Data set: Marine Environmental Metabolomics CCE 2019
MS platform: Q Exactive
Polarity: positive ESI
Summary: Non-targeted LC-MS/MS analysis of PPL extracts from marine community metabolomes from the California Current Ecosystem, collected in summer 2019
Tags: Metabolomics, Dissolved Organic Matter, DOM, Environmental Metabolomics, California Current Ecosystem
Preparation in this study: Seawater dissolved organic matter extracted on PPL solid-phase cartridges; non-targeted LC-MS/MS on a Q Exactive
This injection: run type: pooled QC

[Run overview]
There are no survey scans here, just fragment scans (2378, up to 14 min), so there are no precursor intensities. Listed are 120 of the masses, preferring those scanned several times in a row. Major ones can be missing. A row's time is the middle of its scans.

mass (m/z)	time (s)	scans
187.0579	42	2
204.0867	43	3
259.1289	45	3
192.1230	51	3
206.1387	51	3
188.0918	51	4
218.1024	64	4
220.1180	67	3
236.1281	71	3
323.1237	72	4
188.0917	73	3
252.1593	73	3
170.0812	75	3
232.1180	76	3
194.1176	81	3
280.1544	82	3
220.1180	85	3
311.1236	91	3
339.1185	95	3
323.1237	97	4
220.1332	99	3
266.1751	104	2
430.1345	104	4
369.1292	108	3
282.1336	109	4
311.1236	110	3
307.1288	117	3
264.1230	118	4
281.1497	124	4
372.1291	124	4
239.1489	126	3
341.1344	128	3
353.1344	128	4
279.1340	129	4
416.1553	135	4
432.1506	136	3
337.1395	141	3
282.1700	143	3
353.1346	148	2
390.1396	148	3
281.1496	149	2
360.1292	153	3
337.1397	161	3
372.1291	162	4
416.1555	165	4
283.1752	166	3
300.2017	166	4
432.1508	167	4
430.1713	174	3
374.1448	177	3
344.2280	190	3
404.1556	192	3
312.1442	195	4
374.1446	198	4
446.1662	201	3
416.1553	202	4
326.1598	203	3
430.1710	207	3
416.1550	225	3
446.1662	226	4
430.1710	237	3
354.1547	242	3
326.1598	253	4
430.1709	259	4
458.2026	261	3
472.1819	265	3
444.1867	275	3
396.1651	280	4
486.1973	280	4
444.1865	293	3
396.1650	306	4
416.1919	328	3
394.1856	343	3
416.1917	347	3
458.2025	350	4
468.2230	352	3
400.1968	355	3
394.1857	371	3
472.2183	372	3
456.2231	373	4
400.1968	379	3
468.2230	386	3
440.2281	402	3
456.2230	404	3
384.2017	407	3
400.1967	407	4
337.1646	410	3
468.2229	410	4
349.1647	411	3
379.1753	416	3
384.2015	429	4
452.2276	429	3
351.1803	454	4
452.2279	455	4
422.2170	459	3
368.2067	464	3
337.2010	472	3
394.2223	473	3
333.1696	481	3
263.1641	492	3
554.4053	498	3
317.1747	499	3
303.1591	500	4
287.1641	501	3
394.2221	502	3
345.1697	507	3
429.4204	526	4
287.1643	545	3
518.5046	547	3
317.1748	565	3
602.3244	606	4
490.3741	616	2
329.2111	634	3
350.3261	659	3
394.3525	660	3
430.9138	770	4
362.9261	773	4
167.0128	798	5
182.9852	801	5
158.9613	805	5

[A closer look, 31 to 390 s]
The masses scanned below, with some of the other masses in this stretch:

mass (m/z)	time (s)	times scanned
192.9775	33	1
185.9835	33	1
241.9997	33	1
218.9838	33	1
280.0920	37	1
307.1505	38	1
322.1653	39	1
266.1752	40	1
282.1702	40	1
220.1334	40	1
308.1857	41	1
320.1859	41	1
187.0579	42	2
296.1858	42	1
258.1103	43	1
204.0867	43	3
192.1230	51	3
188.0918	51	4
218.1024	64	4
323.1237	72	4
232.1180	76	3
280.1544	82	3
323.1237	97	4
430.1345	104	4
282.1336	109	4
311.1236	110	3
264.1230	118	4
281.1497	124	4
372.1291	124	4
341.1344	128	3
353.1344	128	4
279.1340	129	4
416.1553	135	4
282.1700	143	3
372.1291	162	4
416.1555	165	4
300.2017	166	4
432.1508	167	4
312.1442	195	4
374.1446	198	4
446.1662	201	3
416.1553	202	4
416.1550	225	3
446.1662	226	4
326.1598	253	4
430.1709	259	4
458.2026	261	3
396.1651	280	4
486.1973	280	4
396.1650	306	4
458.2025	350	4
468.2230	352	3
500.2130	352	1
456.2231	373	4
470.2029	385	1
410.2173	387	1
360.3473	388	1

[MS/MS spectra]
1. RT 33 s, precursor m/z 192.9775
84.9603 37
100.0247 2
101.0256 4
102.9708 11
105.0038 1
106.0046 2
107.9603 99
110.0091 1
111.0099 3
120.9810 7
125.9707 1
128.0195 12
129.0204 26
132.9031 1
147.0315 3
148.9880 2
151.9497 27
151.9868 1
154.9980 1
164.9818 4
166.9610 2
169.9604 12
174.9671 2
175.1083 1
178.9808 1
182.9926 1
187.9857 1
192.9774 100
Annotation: Reads as calcium adduct ion (CaC3H4N3O3Na+). Confidence 0.76.

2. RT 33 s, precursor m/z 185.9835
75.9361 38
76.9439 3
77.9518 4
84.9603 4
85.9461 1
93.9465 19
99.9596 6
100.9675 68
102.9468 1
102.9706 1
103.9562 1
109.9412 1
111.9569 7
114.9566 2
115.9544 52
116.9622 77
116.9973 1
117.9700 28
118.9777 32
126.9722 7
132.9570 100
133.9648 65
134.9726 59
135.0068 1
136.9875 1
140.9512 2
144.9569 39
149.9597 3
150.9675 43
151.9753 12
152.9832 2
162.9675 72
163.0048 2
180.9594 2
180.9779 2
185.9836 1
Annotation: Reads as inorganic or metal-containing ion. Confidence 0.80.

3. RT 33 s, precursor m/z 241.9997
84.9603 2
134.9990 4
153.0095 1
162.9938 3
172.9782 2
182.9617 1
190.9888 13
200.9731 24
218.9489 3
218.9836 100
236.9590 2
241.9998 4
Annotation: Reads as inorganic or metal-containing ion. Confidence 0.80.

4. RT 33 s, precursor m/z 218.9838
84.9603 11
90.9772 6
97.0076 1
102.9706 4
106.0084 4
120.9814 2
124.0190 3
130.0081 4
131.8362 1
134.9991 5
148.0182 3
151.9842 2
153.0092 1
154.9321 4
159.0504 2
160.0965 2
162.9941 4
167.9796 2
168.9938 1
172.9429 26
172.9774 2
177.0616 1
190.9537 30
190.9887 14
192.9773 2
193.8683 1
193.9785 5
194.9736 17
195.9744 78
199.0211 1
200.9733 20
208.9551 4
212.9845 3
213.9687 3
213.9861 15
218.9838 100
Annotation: Reads as inorganic or metal-containing ion. Confidence 0.80.

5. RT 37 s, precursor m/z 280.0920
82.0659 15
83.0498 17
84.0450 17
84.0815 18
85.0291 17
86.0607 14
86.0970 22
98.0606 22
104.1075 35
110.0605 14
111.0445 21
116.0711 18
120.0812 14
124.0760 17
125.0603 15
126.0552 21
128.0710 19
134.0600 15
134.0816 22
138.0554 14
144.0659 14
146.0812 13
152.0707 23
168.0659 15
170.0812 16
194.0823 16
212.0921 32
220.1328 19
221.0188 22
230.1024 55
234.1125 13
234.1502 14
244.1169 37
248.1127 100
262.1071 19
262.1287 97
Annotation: Composition C8H20NNaO6P+; not identified further. A better scan would help confirm this. Confidence 0.98.
Peaks: 82.0659 C5H8N+; 83.0498 C5H7O+; 84.0450 C4H6NO+; 84.0815 C5H10N+; 85.0291 C4H5O2+; 86.0607 C4H8NO+; 86.0970 C5H12N+; 98.0606 C5H8NO+; 104.1075 C5H14NO+; 110.0605 C6H8NO+; 111.0445 C6H7O2+; 116.0711 C5H10NO2+; 120.0812 C8H10N+; 124.0760 C7H10NO+; 125.0603 C7H9O2+; 126.0552 C6H8NO2+; 128.0710 C6H10NO2+; 134.0600 C8H8NO+; 134.0816 C5H12NO3+; 138.0554 C7H8NO2+; 144.0659 C6H10NO3+; 146.0812 C6H12NO3+; 152.0707 C8H10NO2+; 168.0659 C8H10NO3+; 170.0812 C8H12NO3+; 221.0188 C5H11NaO6P+ loss of C3H9N

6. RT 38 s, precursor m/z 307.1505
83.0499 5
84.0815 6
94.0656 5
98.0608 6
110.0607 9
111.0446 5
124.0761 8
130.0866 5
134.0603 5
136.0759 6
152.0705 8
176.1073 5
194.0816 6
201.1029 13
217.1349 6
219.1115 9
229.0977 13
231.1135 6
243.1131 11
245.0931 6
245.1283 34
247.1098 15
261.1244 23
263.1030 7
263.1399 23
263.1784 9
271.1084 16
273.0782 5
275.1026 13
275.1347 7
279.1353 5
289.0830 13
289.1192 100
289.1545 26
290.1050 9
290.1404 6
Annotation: Fragments with one fitting formula: 130.0866 C6H12NO2+, 124.0761 C7H10NO+, 111.0446 C6H7O2+, 110.0607 C6H8NO+, 98.0608 C5H8NO+, 94.0656 C6H8N+, 84.0815 C5H10N+, 83.0499 C5H7O+.

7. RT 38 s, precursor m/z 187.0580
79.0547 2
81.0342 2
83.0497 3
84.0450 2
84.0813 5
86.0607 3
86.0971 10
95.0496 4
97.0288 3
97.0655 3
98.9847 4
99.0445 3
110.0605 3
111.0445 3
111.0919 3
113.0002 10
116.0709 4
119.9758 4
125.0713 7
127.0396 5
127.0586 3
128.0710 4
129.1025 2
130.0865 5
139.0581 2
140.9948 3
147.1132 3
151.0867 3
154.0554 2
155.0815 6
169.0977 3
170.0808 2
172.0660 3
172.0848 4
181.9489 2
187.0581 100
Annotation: Fragments with one fitting formula: 110.0605 C6H8NO+, 84.0450 C4H6NO+.

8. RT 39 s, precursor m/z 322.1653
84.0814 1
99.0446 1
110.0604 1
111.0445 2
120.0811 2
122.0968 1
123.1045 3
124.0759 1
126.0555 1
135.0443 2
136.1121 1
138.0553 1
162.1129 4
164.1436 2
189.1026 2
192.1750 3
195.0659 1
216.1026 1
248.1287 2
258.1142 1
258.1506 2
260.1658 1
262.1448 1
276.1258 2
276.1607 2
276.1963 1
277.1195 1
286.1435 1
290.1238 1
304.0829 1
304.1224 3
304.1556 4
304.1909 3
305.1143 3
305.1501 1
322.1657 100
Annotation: Ion formula probably C17H24NO5+. Confidence 0.84.
Peaks: 84.0814 C5H10N+; 99.0446 C5H7O2+; 110.0604 C6H8NO+; 111.0445 C6H7O2+; 120.0811 C8H10N+; 122.0968 C8H12N+; 124.0759 C7H10NO+; 126.0555 C6H8NO2+; 135.0443 C8H7O2+; 136.1121 C9H14N+; 138.0553 C7H8NO2+; 162.1129 C7H16NO3+; 164.1436 C11H18N+; 192.1750 C13H22N+; 195.0659 C10H11O4+; 216.1026 C13H14NO2+; 248.1287 C14H18NO3+ loss of C3H6O2; 258.1142 C15H16NO3+; 258.1506 C16H20NO2+ loss of CH2O2 + H2O; 260.1658 C16H22NO2+ loss of CH2O3; 262.1448 C15H20NO3+ loss of C2H4O2; 276.1607 C16H22NO3+ loss of CH2O2; 304.1556 C17H22NO4+ loss of H2O; 322.1657 C17H24NO5+ precursor

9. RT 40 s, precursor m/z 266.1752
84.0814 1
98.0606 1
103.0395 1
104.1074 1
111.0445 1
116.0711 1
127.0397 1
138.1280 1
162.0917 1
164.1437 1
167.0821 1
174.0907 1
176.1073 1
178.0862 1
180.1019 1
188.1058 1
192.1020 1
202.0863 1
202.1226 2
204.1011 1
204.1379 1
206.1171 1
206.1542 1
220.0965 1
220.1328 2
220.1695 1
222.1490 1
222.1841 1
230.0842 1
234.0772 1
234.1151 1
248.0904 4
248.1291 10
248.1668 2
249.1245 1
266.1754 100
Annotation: Ion formula probably C15H24NO3+.

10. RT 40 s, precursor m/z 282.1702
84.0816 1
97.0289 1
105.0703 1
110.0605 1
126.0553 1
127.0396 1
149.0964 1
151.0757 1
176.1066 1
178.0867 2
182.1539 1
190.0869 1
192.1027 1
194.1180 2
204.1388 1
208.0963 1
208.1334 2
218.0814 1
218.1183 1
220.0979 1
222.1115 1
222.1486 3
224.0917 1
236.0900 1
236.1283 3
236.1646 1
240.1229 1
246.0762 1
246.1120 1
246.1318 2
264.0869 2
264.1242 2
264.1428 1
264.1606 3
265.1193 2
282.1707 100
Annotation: Likely formula C15H23NO4 ([M+H]+, ion C15H24NO4+). Confidence 0.86.
Peaks: 84.0816 C5H10N+; 97.0289 C5H5O2+; 105.0703 C8H9+; 110.0605 C6H8NO+; 126.0553 C6H8NO2+; 127.0396 C6H7O3+; 149.0964 C10H13O+; 151.0757 C9H11O2+; 178.0867 C10H12NO2+; 182.1539 C11H20NO+; 192.1027 C11H14NO2+ loss of C4H10O2; 194.1180 C11H16NO2+ loss of C4H8O2; 204.1388 C13H18NO+ loss of C2H6O3; 208.1334 C12H18NO2+ loss of C3H6O2; 218.1183 C13H16NO2+; 220.0979 C12H14NO3+; 224.0917 C11H14NO4+ loss of C4H10; 236.1283 C13H18NO3+ loss of C2H6O; 236.1646 C14H22NO2+ loss of CH2O2; 264.1606 C15H22NO3+ loss of H2O; 282.1707 C15H24NO4+ precursor

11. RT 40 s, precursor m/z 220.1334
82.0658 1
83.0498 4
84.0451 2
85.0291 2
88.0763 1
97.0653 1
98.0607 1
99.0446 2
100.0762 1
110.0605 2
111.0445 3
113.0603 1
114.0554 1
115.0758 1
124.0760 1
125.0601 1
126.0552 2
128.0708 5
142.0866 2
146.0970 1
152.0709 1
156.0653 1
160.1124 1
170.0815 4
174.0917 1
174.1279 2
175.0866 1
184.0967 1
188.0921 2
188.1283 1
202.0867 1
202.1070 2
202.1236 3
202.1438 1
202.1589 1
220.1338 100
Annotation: Likely formula C13H17NO2 ([M+H]+, ion C13H18NO2+). Confidence 0.77.
Peaks: 82.0658 C5H8N+; 83.0498 C5H7O+; 84.0451 C4H6NO+; 85.0291 C4H5O2+; 88.0763 C4H10NO+; 97.0653 C6H9O+; 98.0607 C5H8NO+; 99.0446 C5H7O2+; 100.0762 C5H10NO+; 110.0605 C6H8NO+; 111.0445 C6H7O2+; 113.0603 C6H9O2+; 114.0554 C5H8NO2+; 115.0758 C6H11O2+; 124.0760 C7H10NO+ loss of C6H8O; 125.0601 C7H9O2+ loss of C6H9N; 126.0552 C6H8NO2+ loss of C7H10; 128.0708 C6H10NO2+ loss of C7H8; 142.0866 C7H12NO2+ loss of C6H6; 146.0970 C10H12N+ loss of C3H6O2; 152.0709 C8H10NO2+ loss of C5H8; 160.1124 C11H14N+ loss of C2H4O2; 174.0917 C11H12NO+ loss of C2H6O; 174.1279 C12H16N+ loss of CH2O2; 202.1236 C13H16NO+ loss of H2O; 220.1338 C13H18NO2+ precursor

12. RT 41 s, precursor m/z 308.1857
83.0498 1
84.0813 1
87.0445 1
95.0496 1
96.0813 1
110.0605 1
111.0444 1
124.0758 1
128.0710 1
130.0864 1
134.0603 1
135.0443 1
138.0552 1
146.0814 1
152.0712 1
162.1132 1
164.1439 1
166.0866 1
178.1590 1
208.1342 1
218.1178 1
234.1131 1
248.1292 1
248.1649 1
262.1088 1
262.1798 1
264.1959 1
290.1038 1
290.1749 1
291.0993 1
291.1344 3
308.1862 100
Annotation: Ion formula probably C17H26NO4+. Confidence 0.86.
Peaks: 83.0498 C5H7O+; 84.0813 C5H10N+; 87.0445 C4H7O2+; 95.0496 C6H7O+; 96.0813 C6H10N+; 110.0605 C6H8NO+; 111.0444 C6H7O2+; 124.0758 C7H10NO+; 128.0710 C6H10NO2+; 130.0864 C6H12NO2+; 134.0603 C8H8NO+; 135.0443 C8H7O2+; 138.0552 C7H8NO2+; 146.0814 C6H12NO3+; 152.0712 C8H10NO2+; 162.1132 C7H16NO3+; 164.1439 C11H18N+; 166.0866 C9H12NO2+; 178.1590 C12H20N+; 208.1342 C12H18NO2+; 218.1178 C13H16NO2+ loss of C4H10O2; 234.1131 C13H16NO3+ loss of C4H10O; 248.1292 C14H18NO3+ loss of C3H8O; 248.1649 C15H22NO2+ loss of C2H4O2; 264.1959 C16H26NO2+ loss of CO2; 308.1862 C17H26NO4+ precursor

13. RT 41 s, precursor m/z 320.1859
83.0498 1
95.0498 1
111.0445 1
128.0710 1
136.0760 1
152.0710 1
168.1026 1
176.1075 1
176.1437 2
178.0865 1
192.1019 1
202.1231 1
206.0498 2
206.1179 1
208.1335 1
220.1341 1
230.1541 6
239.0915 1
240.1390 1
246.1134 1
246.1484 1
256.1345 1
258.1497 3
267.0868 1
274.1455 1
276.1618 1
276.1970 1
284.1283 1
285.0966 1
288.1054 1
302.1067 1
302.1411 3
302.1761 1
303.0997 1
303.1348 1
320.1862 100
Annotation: Ion formula probably C18H26NO4+. Confidence 0.85.
Peaks: 83.0498 C5H7O+; 95.0498 C6H7O+; 111.0445 C6H7O2+; 128.0710 C6H10NO2+; 136.0760 C8H10NO+; 152.0710 C8H10NO2+; 168.1026 C9H14NO2+; 176.1075 C11H14NO+; 176.1437 C12H18N+; 178.0865 C10H12NO2+; 192.1019 C11H14NO2+; 202.1231 C13H16NO+; 206.1179 C12H16NO2+; 208.1335 C12H18NO2+; 220.1341 C13H18NO2+; 230.1541 C15H20NO+ loss of C3H6O3; 240.1390 C16H18NO+; 246.1134 C14H16NO3+ loss of C4H10O; 256.1345 C16H18NO2+; 258.1497 C16H20NO2+ loss of C2H6O2; 274.1455 C16H20NO3+ loss of C2H6O; 276.1970 C17H26NO2+ loss of CO2; 302.1761 C18H24NO3+ loss of H2O; 320.1862 C18H26NO4+ precursor

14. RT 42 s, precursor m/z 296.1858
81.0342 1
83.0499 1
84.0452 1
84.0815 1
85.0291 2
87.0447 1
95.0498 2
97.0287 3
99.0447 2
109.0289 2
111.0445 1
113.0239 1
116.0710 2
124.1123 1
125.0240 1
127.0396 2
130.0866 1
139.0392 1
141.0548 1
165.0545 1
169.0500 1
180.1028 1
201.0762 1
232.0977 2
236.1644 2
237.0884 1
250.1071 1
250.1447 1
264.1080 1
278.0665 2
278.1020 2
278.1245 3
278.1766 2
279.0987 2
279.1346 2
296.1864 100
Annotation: Ion formula probably C16H26NO4+. Confidence 0.72.
Peaks: 81.0342 C5H5O+; 83.0499 C5H7O+; 84.0452 C4H6NO+; 84.0815 C5H10N+; 85.0291 C4H5O2+; 87.0447 C4H7O2+; 95.0498 C6H7O+; 97.0287 C5H5O2+; 99.0447 C5H7O2+; 109.0289 C6H5O2+; 111.0445 C6H7O2+; 113.0239 C5H5O3+; 116.0710 C5H10NO2+; 124.1123 C8H14N+; 125.0240 C6H5O3+; 127.0396 C6H7O3+; 130.0866 C6H12NO2+; 139.0392 C7H7O3+; 141.0548 C7H9O3+; 165.0545 C9H9O3+; 169.0500 C8H9O4+; 180.1028 C10H14NO2+; 250.1447 C14H20NO3+ loss of C2H6O; 278.1766 C16H24NO3+ loss of H2O; 296.1864 C16H26NO4+ precursor

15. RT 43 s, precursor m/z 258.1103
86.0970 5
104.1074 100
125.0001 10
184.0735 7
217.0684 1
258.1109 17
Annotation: Candidate ion formulas, none certain: C8H21NO6P+, score 0.61; C10H21KNO4+, score 0.13. Assuming C8H21NO6P+: fragments: 184.0735 C5H15NO4P+, 125.0001 C2H6O4P+, 104.1074 C5H14NO+, 86.0970 C5H12N+. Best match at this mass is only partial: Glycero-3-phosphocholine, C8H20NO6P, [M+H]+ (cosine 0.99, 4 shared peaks).

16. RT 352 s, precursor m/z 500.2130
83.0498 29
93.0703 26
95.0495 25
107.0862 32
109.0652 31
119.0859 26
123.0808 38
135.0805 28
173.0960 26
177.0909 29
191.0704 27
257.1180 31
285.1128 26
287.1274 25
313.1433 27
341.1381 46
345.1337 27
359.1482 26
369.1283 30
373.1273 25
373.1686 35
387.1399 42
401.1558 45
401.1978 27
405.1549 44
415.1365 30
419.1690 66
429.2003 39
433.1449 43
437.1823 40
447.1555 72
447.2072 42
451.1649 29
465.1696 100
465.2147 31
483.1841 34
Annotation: Composition C23H34NO11+; not identified further.

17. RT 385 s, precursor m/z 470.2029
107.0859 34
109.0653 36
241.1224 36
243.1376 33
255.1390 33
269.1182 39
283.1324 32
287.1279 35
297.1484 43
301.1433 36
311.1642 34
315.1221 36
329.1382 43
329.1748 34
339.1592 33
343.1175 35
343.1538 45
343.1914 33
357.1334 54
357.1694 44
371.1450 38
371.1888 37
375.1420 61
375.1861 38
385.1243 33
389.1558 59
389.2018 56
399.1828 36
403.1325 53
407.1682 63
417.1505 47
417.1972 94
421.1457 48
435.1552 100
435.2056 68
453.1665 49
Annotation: Composition C22H32NO10+; not identified further. A better scan would help confirm this.

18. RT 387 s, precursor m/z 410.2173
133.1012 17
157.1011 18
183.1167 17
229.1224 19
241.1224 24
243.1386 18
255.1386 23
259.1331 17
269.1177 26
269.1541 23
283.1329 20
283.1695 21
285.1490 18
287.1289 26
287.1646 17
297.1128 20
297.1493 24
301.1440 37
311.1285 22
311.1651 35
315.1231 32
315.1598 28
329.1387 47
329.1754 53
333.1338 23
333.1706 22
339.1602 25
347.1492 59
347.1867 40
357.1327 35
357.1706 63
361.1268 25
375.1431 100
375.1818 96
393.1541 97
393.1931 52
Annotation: Likely formula C21H28O7 ([M+NH4]+, ion C21H32NO7+). Confidence 0.98.
Peaks: 133.1012 C10H13+; 157.1011 C12H13+; 183.1167 C14H15+; 229.1224 C15H17O2+; 243.1386 C16H19O2+; 259.1331 C16H19O3+; 269.1541 C18H21O2+; 283.1695 C19H23O2+; 285.1490 C18H21O3+; 287.1646 C18H23O3+; 297.1128 C18H17O4+; 297.1493 C19H21O3+; 301.1440 C18H21O4+; 311.1285 C19H19O4+; 311.1651 C20H23O3+; 315.1231 C18H19O5+; 315.1598 C19H23O4+; 329.1387 C19H21O5+; 329.1754 C20H25O4+; 333.1338 C18H21O6+; 333.1706 C19H25O5+ loss of C2H7NO2; 339.1602 C21H23O4+; 347.1492 C19H23O6+; 347.1867 C20H27O5+ loss of CH5NO2; 357.1706 C21H25O5+ loss of 2 H2O + NH3; 375.1818 C21H27O6+ loss of H2O + NH3; 393.1931 C21H29O7+ loss of NH3

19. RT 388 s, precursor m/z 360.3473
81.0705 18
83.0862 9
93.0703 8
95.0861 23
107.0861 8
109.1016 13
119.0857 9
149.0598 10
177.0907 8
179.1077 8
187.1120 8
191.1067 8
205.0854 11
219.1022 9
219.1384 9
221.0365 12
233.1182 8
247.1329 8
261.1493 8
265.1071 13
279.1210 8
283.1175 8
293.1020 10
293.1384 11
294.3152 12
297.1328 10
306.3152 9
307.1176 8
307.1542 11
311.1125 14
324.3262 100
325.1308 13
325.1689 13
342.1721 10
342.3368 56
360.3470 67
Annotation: Composition C21H46NO3+; not identified further.

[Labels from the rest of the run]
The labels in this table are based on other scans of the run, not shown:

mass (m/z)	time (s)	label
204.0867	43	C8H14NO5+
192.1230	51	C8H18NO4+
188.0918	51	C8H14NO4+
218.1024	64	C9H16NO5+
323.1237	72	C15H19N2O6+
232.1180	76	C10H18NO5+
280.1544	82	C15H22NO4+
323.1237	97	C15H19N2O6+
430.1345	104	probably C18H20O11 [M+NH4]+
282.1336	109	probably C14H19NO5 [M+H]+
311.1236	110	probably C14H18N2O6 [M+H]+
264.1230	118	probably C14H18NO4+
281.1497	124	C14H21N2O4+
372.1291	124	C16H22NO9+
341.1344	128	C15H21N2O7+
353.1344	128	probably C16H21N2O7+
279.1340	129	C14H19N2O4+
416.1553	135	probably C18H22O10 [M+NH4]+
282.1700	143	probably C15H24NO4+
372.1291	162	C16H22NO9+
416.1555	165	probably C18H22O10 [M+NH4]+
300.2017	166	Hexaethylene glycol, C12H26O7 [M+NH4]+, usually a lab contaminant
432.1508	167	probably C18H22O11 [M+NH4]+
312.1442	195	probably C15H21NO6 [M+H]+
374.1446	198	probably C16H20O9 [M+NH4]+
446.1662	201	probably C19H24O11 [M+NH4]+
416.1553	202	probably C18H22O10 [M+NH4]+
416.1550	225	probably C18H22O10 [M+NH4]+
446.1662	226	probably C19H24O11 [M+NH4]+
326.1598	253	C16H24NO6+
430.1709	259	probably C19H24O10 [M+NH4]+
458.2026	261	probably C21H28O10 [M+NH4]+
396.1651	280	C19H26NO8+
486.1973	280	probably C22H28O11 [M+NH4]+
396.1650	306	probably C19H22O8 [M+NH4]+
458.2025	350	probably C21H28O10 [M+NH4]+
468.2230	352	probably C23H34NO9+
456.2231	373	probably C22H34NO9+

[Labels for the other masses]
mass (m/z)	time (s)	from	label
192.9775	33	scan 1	probably a calcium adduct ion
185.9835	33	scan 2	probably an inorganic or metal-containing ion
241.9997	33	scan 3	probably an inorganic or metal-containing ion
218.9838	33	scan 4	probably an inorganic or metal-containing ion
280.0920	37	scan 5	probably C8H20NNaO6P+
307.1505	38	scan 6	unknown
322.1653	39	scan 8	tentatively C17H24NO5+
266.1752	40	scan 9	tentatively C15H24NO3+
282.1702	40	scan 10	probably C15H23NO4 [M+H]+
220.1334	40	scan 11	probably C13H17NO2 [M+H]+
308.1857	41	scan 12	tentatively C17H26NO4+
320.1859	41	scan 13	tentatively C18H26NO4+
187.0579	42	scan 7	unknown
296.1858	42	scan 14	tentatively C16H26NO4+
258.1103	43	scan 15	unknown
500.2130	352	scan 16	probably C23H34NO11+
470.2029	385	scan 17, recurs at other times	probably C22H32NO10+ (perhaps background, or a peak's tail)
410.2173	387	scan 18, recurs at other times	probably C21H28O7 [M+NH4]+ (perhaps background, or a peak's tail)
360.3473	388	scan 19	probably C21H46NO3+